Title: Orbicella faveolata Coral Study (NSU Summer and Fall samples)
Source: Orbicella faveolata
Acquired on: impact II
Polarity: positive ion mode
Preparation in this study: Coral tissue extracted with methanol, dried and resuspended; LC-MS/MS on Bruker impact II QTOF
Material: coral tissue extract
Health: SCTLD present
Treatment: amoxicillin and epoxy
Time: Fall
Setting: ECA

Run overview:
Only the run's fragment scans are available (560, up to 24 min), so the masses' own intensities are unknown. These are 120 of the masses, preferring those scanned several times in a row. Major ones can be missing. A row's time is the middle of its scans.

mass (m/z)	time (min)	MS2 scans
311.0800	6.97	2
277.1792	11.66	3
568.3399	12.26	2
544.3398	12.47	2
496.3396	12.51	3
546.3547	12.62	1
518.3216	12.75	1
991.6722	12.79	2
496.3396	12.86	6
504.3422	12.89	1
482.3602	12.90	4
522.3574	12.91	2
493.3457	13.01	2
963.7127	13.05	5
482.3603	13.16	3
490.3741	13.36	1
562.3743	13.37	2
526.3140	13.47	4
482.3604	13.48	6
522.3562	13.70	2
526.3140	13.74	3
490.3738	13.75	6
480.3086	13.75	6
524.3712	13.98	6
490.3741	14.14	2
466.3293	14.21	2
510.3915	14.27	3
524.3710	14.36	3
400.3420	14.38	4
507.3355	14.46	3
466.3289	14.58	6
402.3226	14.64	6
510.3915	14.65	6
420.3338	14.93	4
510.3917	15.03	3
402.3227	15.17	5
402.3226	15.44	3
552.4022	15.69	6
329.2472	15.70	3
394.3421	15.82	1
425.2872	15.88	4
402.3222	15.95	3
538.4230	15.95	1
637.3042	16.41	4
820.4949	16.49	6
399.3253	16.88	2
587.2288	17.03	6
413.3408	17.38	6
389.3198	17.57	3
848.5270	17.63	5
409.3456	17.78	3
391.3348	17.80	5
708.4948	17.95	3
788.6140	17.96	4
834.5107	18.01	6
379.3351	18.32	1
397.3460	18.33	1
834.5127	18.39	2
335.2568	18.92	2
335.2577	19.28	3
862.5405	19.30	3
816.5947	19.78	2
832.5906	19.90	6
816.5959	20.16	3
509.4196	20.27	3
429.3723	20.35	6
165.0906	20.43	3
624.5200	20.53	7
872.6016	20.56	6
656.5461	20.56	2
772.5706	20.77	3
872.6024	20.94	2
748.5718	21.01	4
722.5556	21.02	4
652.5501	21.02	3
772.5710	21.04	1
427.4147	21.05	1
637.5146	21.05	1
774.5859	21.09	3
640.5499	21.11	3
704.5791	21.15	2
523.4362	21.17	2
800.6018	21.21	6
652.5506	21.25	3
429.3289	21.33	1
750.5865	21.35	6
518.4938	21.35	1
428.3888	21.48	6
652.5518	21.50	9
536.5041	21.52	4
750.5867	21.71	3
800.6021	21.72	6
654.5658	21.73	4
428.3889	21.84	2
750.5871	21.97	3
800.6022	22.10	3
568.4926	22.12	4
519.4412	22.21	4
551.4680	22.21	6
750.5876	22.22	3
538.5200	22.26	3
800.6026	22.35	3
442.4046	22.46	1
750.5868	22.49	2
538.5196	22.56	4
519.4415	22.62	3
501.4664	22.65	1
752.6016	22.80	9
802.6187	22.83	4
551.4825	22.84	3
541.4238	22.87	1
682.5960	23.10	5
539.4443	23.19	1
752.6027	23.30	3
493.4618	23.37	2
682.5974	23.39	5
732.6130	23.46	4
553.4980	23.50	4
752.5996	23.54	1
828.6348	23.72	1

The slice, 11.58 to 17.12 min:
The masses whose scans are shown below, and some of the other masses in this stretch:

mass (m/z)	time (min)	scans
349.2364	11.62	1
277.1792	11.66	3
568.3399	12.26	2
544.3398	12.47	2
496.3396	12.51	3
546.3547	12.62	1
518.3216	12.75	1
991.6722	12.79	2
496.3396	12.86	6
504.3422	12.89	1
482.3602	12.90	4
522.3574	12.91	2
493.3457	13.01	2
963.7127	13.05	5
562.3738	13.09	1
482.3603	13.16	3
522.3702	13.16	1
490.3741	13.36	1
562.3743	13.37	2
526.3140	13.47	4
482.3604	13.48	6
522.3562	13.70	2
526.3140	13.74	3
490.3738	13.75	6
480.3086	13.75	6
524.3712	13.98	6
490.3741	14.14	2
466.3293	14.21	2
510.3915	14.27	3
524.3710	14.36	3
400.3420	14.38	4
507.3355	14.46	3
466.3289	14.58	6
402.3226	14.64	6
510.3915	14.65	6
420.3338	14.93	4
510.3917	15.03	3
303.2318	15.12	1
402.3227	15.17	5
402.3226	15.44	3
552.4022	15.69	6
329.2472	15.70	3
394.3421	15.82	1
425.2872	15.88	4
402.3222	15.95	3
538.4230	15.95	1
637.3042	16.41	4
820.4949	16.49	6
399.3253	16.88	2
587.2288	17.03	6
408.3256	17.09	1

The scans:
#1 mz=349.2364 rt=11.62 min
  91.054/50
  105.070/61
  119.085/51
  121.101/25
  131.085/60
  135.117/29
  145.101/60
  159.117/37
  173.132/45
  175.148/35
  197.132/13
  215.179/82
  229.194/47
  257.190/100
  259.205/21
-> Composition C21H33O4+; not identified further. (p = 1.00).
Fragment ions:
- 259.205 = C18H27O+ loss of C3H6O3
- 257.190 = C18H25O+ loss of C3H8O3
- 229.194 = C17H25+
- 215.179 = C16H23+
- 175.148 = C13H19+
- 173.132 = C13H17+
- 159.117 = C12H15+
- 145.101 = C11H13+
- 135.117 = C10H15+
- 131.085 = C10H11+
- 121.101 = C9H13+
- 119.085 = C9H11+
- 105.070 = C8H9+
- 91.054 = C7H7+

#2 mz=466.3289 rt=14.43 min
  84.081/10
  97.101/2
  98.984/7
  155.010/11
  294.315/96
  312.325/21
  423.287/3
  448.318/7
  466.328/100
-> C23H49NO6P+; most likely C23H48NO6P as [M+H]+. No structure assigned. (p = 0.95). Likely class: Glycerophospholipids.
Fragment ions:
- 466.328 = C23H49NO6P+ (precursor)
- 448.318 = C23H47NO5P+ loss of H2O
- 312.325 = C20H42NO+
- 294.315 = C20H40N+
- 155.010 = C3H8O5P+
- 98.984 = H4O4P+
- 84.081 = C5H10N+

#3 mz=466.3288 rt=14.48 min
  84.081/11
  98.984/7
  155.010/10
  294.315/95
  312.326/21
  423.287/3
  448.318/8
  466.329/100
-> C23H49NO6P+; most likely C23H48NO6P as [M+H]+. No structure assigned. (p = 0.95). Likely class: Glycerophospholipids.
Fragment ions:
- 466.329 = C23H49NO6P+ (precursor)
- 448.318 = C23H47NO5P+ loss of H2O
- 312.326 = C20H42NO+
- 294.315 = C20H40N+
- 155.010 = C3H8O5P+
- 98.984 = H4O4P+
- 84.081 = C5H10N+

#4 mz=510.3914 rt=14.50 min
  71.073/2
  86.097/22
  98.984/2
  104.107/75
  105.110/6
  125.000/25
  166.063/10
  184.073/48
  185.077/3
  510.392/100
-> LPC O-18:0, C26H56NO6P, [M+H]+ (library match). (ether lysophosphatidylcholine).
Fragment ions:
- 510.392 = C26H57NO6P+ (precursor)
- 184.073 = C5H15NO4P+
- 166.063 = C5H13NO3P+
- 125.000 = C2H6O4P+
- 104.107 = C5H14NO+
- 98.984 = H4O4P+
- 86.097 = C5H12N+

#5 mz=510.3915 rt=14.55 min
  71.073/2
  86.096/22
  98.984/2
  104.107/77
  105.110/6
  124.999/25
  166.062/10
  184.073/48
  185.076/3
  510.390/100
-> [M+H]+ of LPC O-18:0, C26H56NO6P; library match, given at the level the spectrum supports. Belongs to ether lysophosphatidylcholine.
Fragment ions:
- 510.390 = C26H57NO6P+ (precursor)
- 184.073 = C5H15NO4P+
- 166.062 = C5H13NO3P+
- 124.999 = C2H6O4P+
- 104.107 = C5H14NO+
- 98.984 = H4O4P+
- 86.096 = C5H12N+

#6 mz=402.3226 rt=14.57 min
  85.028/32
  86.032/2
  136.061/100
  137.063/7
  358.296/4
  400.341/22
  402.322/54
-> C23H40N5O+; most likely C23H39N5O as [M+H]+. No structure assigned. (p = 0.98).
Fragment ions:
- 402.322 = C23H40N5O+ (precursor)
- 358.296 = C21H36N5+ loss of C2H4O
- 136.061 = C5H6N5+
Chance of each structure for C23H39N5O [M+H]+:
- CCCCCCCCCCCCCCCCCC(=O)Nc1ncnc2nc[nH]c12 (in silico) 20%
- not listed 80%

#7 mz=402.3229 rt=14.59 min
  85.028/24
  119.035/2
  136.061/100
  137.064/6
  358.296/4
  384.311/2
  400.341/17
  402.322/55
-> C23H40N5O+; most likely C23H39N5O as [M+H]+. No structure assigned. (p = 0.98).
Fragment ions:
- 402.322 = C23H40N5O+ (precursor)
- 358.296 = C21H36N5+ loss of C2H4O
- 136.061 = C5H6N5+
Chance of each structure for C23H39N5O [M+H]+:
- CCCCCCCCCCCCCCCCCC(=O)Nc1ncnc2nc[nH]c12 (in silico) 20%
- not listed 80%

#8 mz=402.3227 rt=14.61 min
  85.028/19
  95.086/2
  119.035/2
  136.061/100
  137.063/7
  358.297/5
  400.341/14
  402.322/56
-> C23H40N5O+; most likely C23H39N5O as [M+H]+. No structure assigned. (p = 0.98).
Fragment ions:
- 402.322 = C23H40N5O+ (precursor)
- 358.297 = C21H36N5+ loss of C2H4O
- 136.061 = C5H6N5+
Chance of each structure for C23H39N5O [M+H]+:
- CCCCCCCCCCCCCCCCCC(=O)Nc1ncnc2nc[nH]c12 (in silico) 20%
- not listed 80%

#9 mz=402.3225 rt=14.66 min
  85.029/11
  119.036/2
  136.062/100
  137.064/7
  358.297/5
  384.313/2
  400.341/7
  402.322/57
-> C23H40N5O+; most likely C23H39N5O as [M+H]+. No structure assigned. (p = 0.98).
Fragment ions:
- 402.322 = C23H40N5O+ (precursor)
- 358.297 = C21H36N5+ loss of C2H4O
- 136.062 = C5H6N5+
Chance of each structure for C23H39N5O [M+H]+:
- CCCCCCCCCCCCCCCCCC(=O)Nc1ncnc2nc[nH]c12 (in silico) 20%
- not listed 80%

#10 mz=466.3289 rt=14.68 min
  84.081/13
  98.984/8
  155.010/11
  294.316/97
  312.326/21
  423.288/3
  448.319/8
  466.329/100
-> C23H49NO6P+; most likely C23H48NO6P as [M+H]+. No structure assigned. (p = 0.95). Likely class: Glycerophospholipids.
Fragment ions:
- 466.329 = C23H49NO6P+ (precursor)
- 448.319 = C23H47NO5P+ loss of H2O
- 312.326 = C20H42NO+
- 294.316 = C20H40N+
- 155.010 = C3H8O5P+
- 98.984 = H4O4P+
- 84.081 = C5H10N+

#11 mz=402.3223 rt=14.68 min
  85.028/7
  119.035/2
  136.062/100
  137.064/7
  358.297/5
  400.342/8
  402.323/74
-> C23H40N5O+; most likely C23H39N5O as [M+H]+. No structure assigned. (p = 0.98).
Fragment ions:
- 402.323 = C23H40N5O+ (precursor)
- 358.297 = C21H36N5+ loss of C2H4O
- 136.062 = C5H6N5+
Chance of each structure for C23H39N5O [M+H]+:
- CCCCCCCCCCCCCCCCCC(=O)Nc1ncnc2nc[nH]c12 (in silico) 20%
- not listed 80%

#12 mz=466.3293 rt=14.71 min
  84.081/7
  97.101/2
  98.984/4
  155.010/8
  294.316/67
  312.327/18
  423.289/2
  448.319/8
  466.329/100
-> C23H49NO6P+; most likely C23H48NO6P as [M+H]+. No structure assigned. (p = 0.96). Likely class: Glycerophospholipids.
Fragment ions:
- 466.329 = C23H49NO6P+ (precursor)
- 448.319 = C23H47NO5P+ loss of H2O
- 312.327 = C20H42NO+
- 294.316 = C20H40N+
- 155.010 = C3H8O5P+
- 98.984 = H4O4P+
- 84.081 = C5H10N+

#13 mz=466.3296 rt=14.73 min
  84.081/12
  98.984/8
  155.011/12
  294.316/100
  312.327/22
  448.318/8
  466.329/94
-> C23H49NO6P+; most likely C23H48NO6P as [M+H]+. No structure assigned. (p = 0.95). Likely class: Glycerophospholipids.
Fragment ions:
- 466.329 = C23H49NO6P+ (precursor)
- 448.318 = C23H47NO5P+ loss of H2O
- 312.327 = C20H42NO+
- 294.316 = C20H40N+
- 155.011 = C3H8O5P+
- 98.984 = H4O4P+
- 84.081 = C5H10N+

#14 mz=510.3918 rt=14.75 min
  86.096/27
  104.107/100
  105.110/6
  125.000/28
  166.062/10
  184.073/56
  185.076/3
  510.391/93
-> Lipid LPC O-18:0 (C26H56NO6P, [M+H]+), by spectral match. Compound class: ether lysophosphatidylcholine.
Fragment ions:
- 510.391 = C26H57NO6P+ (precursor)
- 184.073 = C5H15NO4P+
- 166.062 = C5H13NO3P+
- 125.000 = C2H6O4P+
- 104.107 = C5H14NO+
- 86.096 = C5H12N+

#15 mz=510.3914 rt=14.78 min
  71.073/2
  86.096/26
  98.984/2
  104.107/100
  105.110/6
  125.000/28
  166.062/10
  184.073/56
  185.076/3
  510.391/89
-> Lipid LPC O-18:0 (C26H56NO6P, [M+H]+), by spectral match. Compound class: ether lysophosphatidylcholine.
Fragment ions:
- 510.391 = C26H57NO6P+ (precursor)
- 184.073 = C5H15NO4P+
- 166.062 = C5H13NO3P+
- 125.000 = C2H6O4P+
- 104.107 = C5H14NO+
- 98.984 = H4O4P+
- 86.096 = C5H12N+

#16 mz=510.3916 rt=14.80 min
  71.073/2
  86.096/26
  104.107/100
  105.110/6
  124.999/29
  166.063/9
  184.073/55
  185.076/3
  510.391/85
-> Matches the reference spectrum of LPC O-18:0: C26H56NO6P, ion [M+H]+. Compound class: ether lysophosphatidylcholine.
Fragment ions:
- 510.391 = C26H57NO6P+ (precursor)
- 184.073 = C5H15NO4P+
- 166.063 = C5H13NO3P+
- 124.999 = C2H6O4P+
- 104.107 = C5H14NO+
- 86.096 = C5H12N+

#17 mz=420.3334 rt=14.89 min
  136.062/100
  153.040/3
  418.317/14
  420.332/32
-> Composition C23H42N5O2+; not identified further. Another ion of the same compound would help confirm this. (p = 0.94).
Fragment ions:
- 420.332 = C23H42N5O2+ (precursor)
- 136.062 = C5H6N5+

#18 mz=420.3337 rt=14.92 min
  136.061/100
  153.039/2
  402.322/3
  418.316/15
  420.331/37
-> Composition C23H42N5O2+; not identified further. Another ion of the same compound would help confirm this. (p = 0.91).
Fragment ions:
- 420.331 = C23H42N5O2+ (precursor)
- 136.061 = C5H6N5+

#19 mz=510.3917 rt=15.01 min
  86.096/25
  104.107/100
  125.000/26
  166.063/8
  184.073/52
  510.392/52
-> [M+H]+ of LPC O-18:0, C26H56NO6P; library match, given at the level the spectrum supports. Compound class: ether lysophosphatidylcholine.
Fragment ions:
- 510.392 = C26H57NO6P+ (precursor)
- 184.073 = C5H15NO4P+
- 166.063 = C5H13NO3P+
- 125.000 = C2H6O4P+
- 104.107 = C5H14NO+
- 86.096 = C5H12N+

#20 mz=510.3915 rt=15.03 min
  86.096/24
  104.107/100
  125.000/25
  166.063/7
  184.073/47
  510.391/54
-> Lipid LPC O-18:0 (C26H56NO6P, [M+H]+), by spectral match. Belongs to ether lysophosphatidylcholine.
Fragment ions:
- 510.391 = C26H57NO6P+ (precursor)
- 184.073 = C5H15NO4P+
- 166.063 = C5H13NO3P+
- 125.000 = C2H6O4P+
- 104.107 = C5H14NO+
- 86.096 = C5H12N+

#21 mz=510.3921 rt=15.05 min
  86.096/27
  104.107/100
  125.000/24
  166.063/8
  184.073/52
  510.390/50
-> Lipid LPC O-18:0 (C26H56NO6P, [M+H]+), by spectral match. Belongs to ether lysophosphatidylcholine.
Fragment ions:
- 510.390 = C26H57NO6P+ (precursor)
- 184.073 = C5H15NO4P+
- 166.063 = C5H13NO3P+
- 125.000 = C2H6O4P+
- 104.107 = C5H14NO+
- 86.096 = C5H12N+

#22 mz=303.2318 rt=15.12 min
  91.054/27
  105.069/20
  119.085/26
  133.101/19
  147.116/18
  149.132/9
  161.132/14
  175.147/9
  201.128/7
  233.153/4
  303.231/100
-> Composition C20H31O2+; not identified further. (p = 1.00).
Fragment ions:
- 303.231 = C20H31O2+ (precursor)
- 233.153 = C15H21O2+ loss of C5H10
- 201.128 = C14H17O+
- 175.147 = C13H19+
- 161.132 = C12H17+
- 149.132 = C11H17+
- 147.116 = C11H15+
- 133.101 = C10H13+
- 119.085 = C9H11+
- 105.069 = C8H9+
- 91.054 = C7H7+

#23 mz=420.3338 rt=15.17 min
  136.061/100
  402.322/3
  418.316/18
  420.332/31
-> Composition C23H42N5O2+; not identified further. Another ion of the same compound would help confirm this. (p = 0.90).
Fragment ions:
- 420.332 = C23H42N5O2+ (precursor)
- 136.061 = C5H6N5+

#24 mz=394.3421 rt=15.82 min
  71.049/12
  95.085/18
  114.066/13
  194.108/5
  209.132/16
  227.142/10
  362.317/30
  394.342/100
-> Mass differences fit CH4O to 362.317. Ranked ion formulas (unconfirmed): C23H44N3O2+ 0.58. Top candidate: [M+H]+ of C23H43N3O2. Under C23H44N3O2+: assigned product ions: 362.317 C22H40N3O+, 209.132 C16H17+, 114.066 C4H8N3O+, 95.085 C7H11+, 71.049 C4H7O+. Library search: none.

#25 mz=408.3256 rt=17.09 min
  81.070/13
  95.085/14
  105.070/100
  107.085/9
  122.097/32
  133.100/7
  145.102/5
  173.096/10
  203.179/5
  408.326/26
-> C28H42NO+; most likely C28H41NO as [M+H]+. No structure assigned. (p = 0.95). Likely class: Fatty Acyls.
Fragment ions:
- 408.326 = C28H42NO+ (precursor)
- 203.179 = C15H23+
- 173.096 = C12H13O+
- 145.102 = C11H13+
- 133.100 = C10H13+
- 122.097 = C8H12N+
- 107.085 = C8H11+
- 105.070 = C8H9+
- 95.085 = C7H11+
- 81.070 = C6H9+

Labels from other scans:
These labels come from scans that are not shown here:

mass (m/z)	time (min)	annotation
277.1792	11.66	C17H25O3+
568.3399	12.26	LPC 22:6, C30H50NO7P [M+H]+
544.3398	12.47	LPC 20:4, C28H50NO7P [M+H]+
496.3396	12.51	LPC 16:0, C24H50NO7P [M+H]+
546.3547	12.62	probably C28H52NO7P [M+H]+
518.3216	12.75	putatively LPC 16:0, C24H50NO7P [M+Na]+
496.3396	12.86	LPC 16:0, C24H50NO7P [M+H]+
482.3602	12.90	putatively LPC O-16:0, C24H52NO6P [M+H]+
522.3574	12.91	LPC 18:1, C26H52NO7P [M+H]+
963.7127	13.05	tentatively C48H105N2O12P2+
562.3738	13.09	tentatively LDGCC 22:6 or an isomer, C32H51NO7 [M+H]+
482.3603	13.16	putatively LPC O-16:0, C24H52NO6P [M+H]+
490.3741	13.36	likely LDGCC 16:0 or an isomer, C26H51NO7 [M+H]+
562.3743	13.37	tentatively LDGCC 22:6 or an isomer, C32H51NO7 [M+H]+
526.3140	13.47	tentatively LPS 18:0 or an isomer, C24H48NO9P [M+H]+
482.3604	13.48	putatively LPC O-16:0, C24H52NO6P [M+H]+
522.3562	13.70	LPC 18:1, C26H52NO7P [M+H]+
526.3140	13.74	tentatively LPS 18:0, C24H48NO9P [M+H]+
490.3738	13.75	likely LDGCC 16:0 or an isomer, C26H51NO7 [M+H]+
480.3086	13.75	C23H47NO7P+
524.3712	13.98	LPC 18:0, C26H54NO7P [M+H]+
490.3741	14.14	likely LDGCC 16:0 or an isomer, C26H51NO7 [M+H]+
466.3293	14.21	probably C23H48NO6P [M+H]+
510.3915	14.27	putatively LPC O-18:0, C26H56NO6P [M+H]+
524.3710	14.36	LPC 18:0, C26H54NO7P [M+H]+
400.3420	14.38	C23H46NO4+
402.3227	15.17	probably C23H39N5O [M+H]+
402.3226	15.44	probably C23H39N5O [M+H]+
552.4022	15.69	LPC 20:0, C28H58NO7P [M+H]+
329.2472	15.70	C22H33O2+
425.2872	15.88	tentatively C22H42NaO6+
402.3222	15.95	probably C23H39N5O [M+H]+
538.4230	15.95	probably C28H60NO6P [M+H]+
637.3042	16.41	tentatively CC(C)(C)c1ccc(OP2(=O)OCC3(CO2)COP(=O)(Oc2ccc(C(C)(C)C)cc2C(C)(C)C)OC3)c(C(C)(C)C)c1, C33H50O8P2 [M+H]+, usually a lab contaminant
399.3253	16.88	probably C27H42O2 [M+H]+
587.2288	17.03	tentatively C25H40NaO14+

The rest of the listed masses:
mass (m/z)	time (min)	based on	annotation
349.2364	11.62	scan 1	C21H33O4+
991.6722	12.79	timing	probably [2M+H]+ of the molecule that gives 496.3396 (LPC 16:0)
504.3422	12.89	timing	probably [M+Na]+ of the molecule that gives 482.3602 (putatively LPC O-16:0)
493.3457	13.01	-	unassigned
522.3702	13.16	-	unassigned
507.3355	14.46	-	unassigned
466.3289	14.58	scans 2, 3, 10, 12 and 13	probably C23H48NO6P [M+H]+
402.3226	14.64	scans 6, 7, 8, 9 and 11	probably C23H39N5O [M+H]+
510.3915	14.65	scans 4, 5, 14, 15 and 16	putatively LPC O-18:0, C26H56NO6P [M+H]+
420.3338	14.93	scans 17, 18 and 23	probably C23H42N5O2+
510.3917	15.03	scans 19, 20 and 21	putatively LPC O-18:0, C26H56NO6P [M+H]+
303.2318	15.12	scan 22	C20H31O2+
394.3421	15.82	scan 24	unassigned
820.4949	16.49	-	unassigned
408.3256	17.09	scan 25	probably C28H41NO [M+H]+

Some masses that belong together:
- At 12.86 min, 2 masses probably come from one molecule, LPC 16:0 (C24H50NO7P): 496.3396 [M+H]+ and 991.6722 [2M+H]+.
- At 12.90 min, 2 masses probably come from one molecule, putatively LPC O-16:0 (C24H52NO6P): 482.3602 [M+H]+ and 504.3422 [M+Na]+.